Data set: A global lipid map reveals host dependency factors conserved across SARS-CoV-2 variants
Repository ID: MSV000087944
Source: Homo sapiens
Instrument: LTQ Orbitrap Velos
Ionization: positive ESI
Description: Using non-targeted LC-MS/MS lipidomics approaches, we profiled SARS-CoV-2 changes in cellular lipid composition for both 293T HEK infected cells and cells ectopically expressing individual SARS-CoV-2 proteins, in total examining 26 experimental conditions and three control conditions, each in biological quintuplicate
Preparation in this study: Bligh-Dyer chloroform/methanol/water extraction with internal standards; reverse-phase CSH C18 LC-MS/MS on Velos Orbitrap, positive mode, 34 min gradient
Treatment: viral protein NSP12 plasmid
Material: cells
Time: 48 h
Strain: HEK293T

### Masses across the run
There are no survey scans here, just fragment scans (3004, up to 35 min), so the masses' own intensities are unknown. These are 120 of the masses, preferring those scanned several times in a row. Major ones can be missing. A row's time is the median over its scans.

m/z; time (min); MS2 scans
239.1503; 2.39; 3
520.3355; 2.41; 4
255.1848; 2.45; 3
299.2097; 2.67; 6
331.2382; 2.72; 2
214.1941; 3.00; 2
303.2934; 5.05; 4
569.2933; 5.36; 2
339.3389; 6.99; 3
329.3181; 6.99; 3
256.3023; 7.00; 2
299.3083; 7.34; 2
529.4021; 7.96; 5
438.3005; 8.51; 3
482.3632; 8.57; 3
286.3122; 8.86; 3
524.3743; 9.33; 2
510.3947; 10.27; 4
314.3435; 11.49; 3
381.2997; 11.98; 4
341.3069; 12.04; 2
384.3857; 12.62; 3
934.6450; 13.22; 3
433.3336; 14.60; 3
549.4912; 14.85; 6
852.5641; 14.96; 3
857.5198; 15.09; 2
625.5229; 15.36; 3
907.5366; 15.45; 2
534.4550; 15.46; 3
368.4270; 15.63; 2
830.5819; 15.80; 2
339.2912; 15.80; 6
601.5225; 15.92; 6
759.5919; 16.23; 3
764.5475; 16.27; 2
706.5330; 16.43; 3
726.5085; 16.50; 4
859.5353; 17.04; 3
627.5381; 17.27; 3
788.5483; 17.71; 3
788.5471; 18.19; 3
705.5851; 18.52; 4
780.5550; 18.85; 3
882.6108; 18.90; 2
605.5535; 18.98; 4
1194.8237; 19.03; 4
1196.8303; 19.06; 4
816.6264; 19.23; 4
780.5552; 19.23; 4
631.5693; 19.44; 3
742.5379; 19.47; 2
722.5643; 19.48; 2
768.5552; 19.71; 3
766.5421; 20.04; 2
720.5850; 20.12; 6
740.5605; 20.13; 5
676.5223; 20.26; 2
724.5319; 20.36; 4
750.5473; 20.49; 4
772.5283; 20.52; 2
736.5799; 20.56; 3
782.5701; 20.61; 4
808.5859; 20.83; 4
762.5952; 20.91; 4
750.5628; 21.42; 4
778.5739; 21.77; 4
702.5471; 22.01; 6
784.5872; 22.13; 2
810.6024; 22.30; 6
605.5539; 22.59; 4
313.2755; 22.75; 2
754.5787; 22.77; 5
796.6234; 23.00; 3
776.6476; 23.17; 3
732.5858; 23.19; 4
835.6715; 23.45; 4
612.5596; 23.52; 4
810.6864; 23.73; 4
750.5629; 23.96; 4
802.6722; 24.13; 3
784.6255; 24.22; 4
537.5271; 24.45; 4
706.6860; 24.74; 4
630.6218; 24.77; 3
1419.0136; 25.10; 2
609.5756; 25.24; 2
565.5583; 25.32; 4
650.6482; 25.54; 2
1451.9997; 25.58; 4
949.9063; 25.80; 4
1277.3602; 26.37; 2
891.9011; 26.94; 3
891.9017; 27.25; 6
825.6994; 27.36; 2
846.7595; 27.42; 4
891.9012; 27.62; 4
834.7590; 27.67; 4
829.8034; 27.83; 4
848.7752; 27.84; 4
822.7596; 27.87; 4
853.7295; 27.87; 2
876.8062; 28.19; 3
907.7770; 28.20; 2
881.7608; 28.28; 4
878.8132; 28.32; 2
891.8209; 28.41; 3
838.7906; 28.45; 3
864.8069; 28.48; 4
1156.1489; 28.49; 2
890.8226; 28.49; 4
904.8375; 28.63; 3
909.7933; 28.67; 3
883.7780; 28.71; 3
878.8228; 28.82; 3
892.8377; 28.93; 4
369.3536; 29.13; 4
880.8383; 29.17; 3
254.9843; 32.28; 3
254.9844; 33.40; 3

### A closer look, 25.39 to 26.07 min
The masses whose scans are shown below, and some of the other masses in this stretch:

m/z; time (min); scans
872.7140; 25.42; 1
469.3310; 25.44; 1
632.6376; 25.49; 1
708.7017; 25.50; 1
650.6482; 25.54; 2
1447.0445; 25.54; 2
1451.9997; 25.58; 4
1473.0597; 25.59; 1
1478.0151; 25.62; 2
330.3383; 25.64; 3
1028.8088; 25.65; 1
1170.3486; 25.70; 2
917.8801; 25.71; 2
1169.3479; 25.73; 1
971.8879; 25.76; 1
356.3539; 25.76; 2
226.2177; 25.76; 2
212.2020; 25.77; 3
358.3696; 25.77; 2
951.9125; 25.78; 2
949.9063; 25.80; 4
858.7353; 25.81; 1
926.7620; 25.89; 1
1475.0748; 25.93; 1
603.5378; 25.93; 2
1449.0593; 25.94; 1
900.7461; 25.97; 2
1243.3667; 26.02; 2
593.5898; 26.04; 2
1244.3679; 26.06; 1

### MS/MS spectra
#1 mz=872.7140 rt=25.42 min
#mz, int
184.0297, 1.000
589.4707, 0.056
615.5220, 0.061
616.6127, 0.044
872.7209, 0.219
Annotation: Tentative composition C50H99NO8P+. A better scan would help confirm this.
Annotated peaks: 184.0297 C8H9O3P+•; 872.7209 C50H99NO8P+ (precursor)

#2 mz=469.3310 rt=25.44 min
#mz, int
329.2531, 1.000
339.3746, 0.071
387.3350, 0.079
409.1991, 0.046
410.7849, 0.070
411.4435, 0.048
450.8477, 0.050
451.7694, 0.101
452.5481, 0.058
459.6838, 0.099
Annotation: Tentative composition C28H46NaO4+. A better scan would help confirm this. Some main peaks are unassigned, so the spectrum may be mixed.

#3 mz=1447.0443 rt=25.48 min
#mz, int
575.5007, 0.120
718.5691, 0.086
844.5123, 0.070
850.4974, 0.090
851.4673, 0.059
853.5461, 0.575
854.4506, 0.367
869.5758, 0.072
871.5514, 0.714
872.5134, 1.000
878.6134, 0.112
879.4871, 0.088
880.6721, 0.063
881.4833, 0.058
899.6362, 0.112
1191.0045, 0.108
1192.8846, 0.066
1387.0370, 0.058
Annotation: Tentative composition C79H150NO17P2+. Some main peaks are unassigned, so the spectrum may be mixed.

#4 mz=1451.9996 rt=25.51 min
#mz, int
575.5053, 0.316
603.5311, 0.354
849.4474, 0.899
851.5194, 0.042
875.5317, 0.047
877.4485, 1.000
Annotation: Tentative composition C79H146NaO17P2+. A better scan would help confirm this. Some main peaks are unassigned, so the spectrum may be mixed.

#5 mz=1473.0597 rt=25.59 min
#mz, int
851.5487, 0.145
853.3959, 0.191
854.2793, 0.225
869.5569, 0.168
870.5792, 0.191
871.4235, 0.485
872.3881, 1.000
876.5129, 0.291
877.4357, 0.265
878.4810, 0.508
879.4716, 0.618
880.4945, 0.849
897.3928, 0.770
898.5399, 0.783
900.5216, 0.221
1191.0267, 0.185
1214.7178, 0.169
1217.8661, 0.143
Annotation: Tentative composition C81H152NO17P2+. Some main peaks are unassigned, so the spectrum may be mixed.

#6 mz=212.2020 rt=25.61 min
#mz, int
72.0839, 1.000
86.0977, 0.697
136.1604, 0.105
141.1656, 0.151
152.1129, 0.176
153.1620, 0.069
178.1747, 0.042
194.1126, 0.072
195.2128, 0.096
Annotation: Ion C13H26NO+, likely [M+H]+ of C13H25NO; structure open. Some main peaks are unassigned, so the spectrum may be mixed.

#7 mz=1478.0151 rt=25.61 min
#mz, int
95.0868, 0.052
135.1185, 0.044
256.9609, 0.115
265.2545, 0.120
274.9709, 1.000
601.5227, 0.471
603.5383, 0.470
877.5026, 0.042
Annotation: A weak lead: CL 72:5, C81H148O17P2, [M+Na]+.
Annotated peaks: 95.0868 C7H11+; 135.1185 C10H15+; 256.9609 C3H8NaO8P2+; 265.2545 C18H33O+; 274.9709 C3H10NaO9P2+

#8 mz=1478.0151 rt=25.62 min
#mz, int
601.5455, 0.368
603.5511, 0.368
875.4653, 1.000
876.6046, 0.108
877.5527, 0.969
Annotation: Tentative composition C81H148NaO17P2+. A better scan would help confirm this. Some main peaks are unassigned, so the spectrum may be mixed.

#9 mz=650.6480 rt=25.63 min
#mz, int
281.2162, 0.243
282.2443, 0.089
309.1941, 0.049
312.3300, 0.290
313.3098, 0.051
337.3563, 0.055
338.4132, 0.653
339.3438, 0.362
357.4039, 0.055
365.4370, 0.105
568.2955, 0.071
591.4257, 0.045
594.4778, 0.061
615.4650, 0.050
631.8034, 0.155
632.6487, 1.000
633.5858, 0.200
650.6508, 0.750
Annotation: Tentative composition C42H84NO3+. Some main peaks are unassigned, so the spectrum may be mixed.

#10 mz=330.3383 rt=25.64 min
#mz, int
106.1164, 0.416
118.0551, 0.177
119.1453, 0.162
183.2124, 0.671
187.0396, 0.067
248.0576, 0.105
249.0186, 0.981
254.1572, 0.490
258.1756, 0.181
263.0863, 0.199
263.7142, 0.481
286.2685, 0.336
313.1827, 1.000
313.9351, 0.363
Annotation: Tentative composition C20H44NO2+. Some main peaks are unassigned, so the spectrum may be mixed.

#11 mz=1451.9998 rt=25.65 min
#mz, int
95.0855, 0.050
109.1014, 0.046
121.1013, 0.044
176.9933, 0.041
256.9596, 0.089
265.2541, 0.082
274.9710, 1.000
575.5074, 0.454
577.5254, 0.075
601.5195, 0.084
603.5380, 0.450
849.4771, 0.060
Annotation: Ion C79H146NaO17P2+, likely [M+Na]+ of C79H146O17P2; structure open. Class: Glycerophospholipids.
Annotated peaks: 95.0855 C7H11+; 109.1014 C8H13+; 121.1013 C9H13+; 176.9933 C3H7NaO5P+; 256.9596 C3H8NaO8P2+; 265.2541 C18H33O+; 274.9710 C3H10NaO9P2+

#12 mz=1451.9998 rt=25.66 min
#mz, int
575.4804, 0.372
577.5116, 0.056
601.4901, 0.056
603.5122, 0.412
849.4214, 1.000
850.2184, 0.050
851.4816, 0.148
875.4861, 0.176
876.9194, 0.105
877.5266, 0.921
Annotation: Tentative composition C79H146NaO17P2+. A better scan would help confirm this. Some main peaks are unassigned, so the spectrum may be mixed.

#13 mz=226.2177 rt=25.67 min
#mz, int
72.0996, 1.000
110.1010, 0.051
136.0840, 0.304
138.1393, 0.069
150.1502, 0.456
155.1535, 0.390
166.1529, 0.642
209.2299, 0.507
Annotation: Tentative composition C14H28NO+. A better scan would help confirm this. Some main peaks are unassigned, so the spectrum may be mixed.

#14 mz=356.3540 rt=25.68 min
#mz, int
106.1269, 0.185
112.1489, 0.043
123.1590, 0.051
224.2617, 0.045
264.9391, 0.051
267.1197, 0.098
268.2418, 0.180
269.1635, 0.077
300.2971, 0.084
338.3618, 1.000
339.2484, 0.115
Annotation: Tentative composition C22H46NO2+. Some main peaks are unassigned, so the spectrum may be mixed.

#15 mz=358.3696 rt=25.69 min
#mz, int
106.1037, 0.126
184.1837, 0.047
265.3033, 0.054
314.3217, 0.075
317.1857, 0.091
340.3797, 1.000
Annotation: Tentative composition C22H48NO2+.

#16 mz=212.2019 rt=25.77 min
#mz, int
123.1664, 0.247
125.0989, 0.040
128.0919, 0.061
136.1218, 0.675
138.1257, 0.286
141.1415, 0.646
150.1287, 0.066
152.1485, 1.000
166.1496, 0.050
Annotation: Tentative composition C13H26NO+. A better scan would help confirm this. Some main peaks are unassigned, so the spectrum may be mixed.

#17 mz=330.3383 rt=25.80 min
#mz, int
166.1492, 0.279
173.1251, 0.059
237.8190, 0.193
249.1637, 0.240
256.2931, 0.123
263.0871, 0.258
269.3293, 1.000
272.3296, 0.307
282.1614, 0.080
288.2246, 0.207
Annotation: Tentative composition C20H44NO2+.

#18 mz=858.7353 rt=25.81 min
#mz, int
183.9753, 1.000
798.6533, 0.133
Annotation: Tentative composition C50H101NO7P+. A better scan would help confirm this.

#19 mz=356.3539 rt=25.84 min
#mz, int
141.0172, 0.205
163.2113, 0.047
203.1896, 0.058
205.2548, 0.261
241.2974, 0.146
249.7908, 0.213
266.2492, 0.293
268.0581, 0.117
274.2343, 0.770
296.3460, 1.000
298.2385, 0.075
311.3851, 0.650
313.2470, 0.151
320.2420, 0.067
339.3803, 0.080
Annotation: Ion formula C22H46NO2+; adduct and structure open. Some main peaks are unassigned, so the spectrum may be mixed.

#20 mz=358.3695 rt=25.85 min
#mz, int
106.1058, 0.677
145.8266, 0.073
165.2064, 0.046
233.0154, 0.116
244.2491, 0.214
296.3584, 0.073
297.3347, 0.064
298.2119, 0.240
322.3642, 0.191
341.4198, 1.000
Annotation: Tentative composition C22H48NO2+. A better scan would help confirm this. Some main peaks are unassigned, so the spectrum may be mixed.

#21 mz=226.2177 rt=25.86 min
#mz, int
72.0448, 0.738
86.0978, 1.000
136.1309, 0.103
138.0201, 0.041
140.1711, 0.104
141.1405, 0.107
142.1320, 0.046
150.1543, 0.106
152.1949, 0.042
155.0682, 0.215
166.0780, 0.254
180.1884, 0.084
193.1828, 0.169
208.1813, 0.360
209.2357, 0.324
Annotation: Tentative composition C14H28NO+.
Annotated peaks: 72.0448 C3H6NO+ (loss of C11H22); 86.0978 C5H12N+ (loss of C9H16O)

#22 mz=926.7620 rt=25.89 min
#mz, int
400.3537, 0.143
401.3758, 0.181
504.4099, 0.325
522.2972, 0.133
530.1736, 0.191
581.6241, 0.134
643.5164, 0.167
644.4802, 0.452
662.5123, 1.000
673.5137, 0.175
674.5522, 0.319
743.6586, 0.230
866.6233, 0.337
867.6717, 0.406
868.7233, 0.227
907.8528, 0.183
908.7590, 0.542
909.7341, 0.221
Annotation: Tentative composition C54H105NO8P+. Another ion of the same compound would help confirm this.

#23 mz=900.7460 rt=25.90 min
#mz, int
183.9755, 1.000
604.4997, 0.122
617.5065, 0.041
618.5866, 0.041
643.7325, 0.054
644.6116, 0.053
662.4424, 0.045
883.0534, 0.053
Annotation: Tentative composition C52H103NO8P+. A better scan would help confirm this.

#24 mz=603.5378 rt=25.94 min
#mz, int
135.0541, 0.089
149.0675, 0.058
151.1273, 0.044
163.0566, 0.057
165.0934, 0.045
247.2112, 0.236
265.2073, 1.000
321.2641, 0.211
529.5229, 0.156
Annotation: Ion formula C39H71O4+; adduct and structure open. A better scan would help confirm this. Some main peaks are unassigned, so the spectrum may be mixed.

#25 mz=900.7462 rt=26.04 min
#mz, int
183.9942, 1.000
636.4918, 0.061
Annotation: Tentative composition C52H103NO8P+.

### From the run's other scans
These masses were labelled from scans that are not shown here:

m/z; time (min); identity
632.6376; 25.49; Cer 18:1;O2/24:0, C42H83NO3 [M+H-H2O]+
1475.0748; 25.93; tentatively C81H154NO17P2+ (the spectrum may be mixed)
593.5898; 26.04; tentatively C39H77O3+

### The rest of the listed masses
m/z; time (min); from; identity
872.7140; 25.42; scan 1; tentatively C50H99NO8P+
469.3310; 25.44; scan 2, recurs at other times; tentatively C28H46NaO4+ (the spectrum may be mixed) (perhaps background, or a peak's tail)
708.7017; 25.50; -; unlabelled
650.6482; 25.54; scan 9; tentatively C42H84NO3+ (the spectrum may be mixed)
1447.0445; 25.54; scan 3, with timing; probably [M+NH4]+ of the molecule that gives 1451.9997 (C79H146O17P2)
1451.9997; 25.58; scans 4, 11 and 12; probably C79H146O17P2 [M+Na]+
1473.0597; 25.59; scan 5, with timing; probably [M+NH4]+ of the molecule that gives 1478.0151 (tentatively CL 72:5)
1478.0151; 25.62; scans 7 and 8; tentatively CL 72:5, C81H148O17P2 [M+Na]+
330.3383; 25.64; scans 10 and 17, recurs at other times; tentatively C20H44NO2+ (the spectrum may be mixed) (perhaps background, or a peak's tail)
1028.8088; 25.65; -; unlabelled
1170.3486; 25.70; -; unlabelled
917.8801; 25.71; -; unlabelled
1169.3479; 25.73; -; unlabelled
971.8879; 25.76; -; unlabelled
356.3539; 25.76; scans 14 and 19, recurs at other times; tentatively C22H46NO2+ (the spectrum may be mixed) (perhaps background, or a peak's tail)
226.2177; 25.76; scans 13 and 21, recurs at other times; tentatively C14H28NO+ (the spectrum may be mixed) (perhaps background, or a peak's tail)
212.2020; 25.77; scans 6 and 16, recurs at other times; probably C13H25NO [M+H]+ (the spectrum may be mixed) (perhaps background, or a peak's tail)
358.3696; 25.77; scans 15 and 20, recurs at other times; tentatively C22H48NO2+ (perhaps background, or a peak's tail)
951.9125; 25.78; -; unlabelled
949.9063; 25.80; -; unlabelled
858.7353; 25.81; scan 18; tentatively C50H101NO7P+
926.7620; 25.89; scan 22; tentatively C54H105NO8P+
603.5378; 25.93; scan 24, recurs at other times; probably C39H71O4+ (the spectrum may be mixed) (perhaps background, or a peak's tail)
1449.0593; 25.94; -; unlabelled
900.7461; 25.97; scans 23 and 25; tentatively C52H103NO8P+
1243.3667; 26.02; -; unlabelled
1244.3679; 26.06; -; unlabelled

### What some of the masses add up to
- At 25.58 min, 2 masses probably come from one molecule, C79H146O17P2: 1451.9997 [M+Na]+ and 1447.0445 [M+NH4]+.
- At 25.62 min, 2 masses probably come from one molecule, tentatively CL 72:5 (C81H148O17P2): 1478.0151 [M+Na]+ and 1473.0597 [M+NH4]+.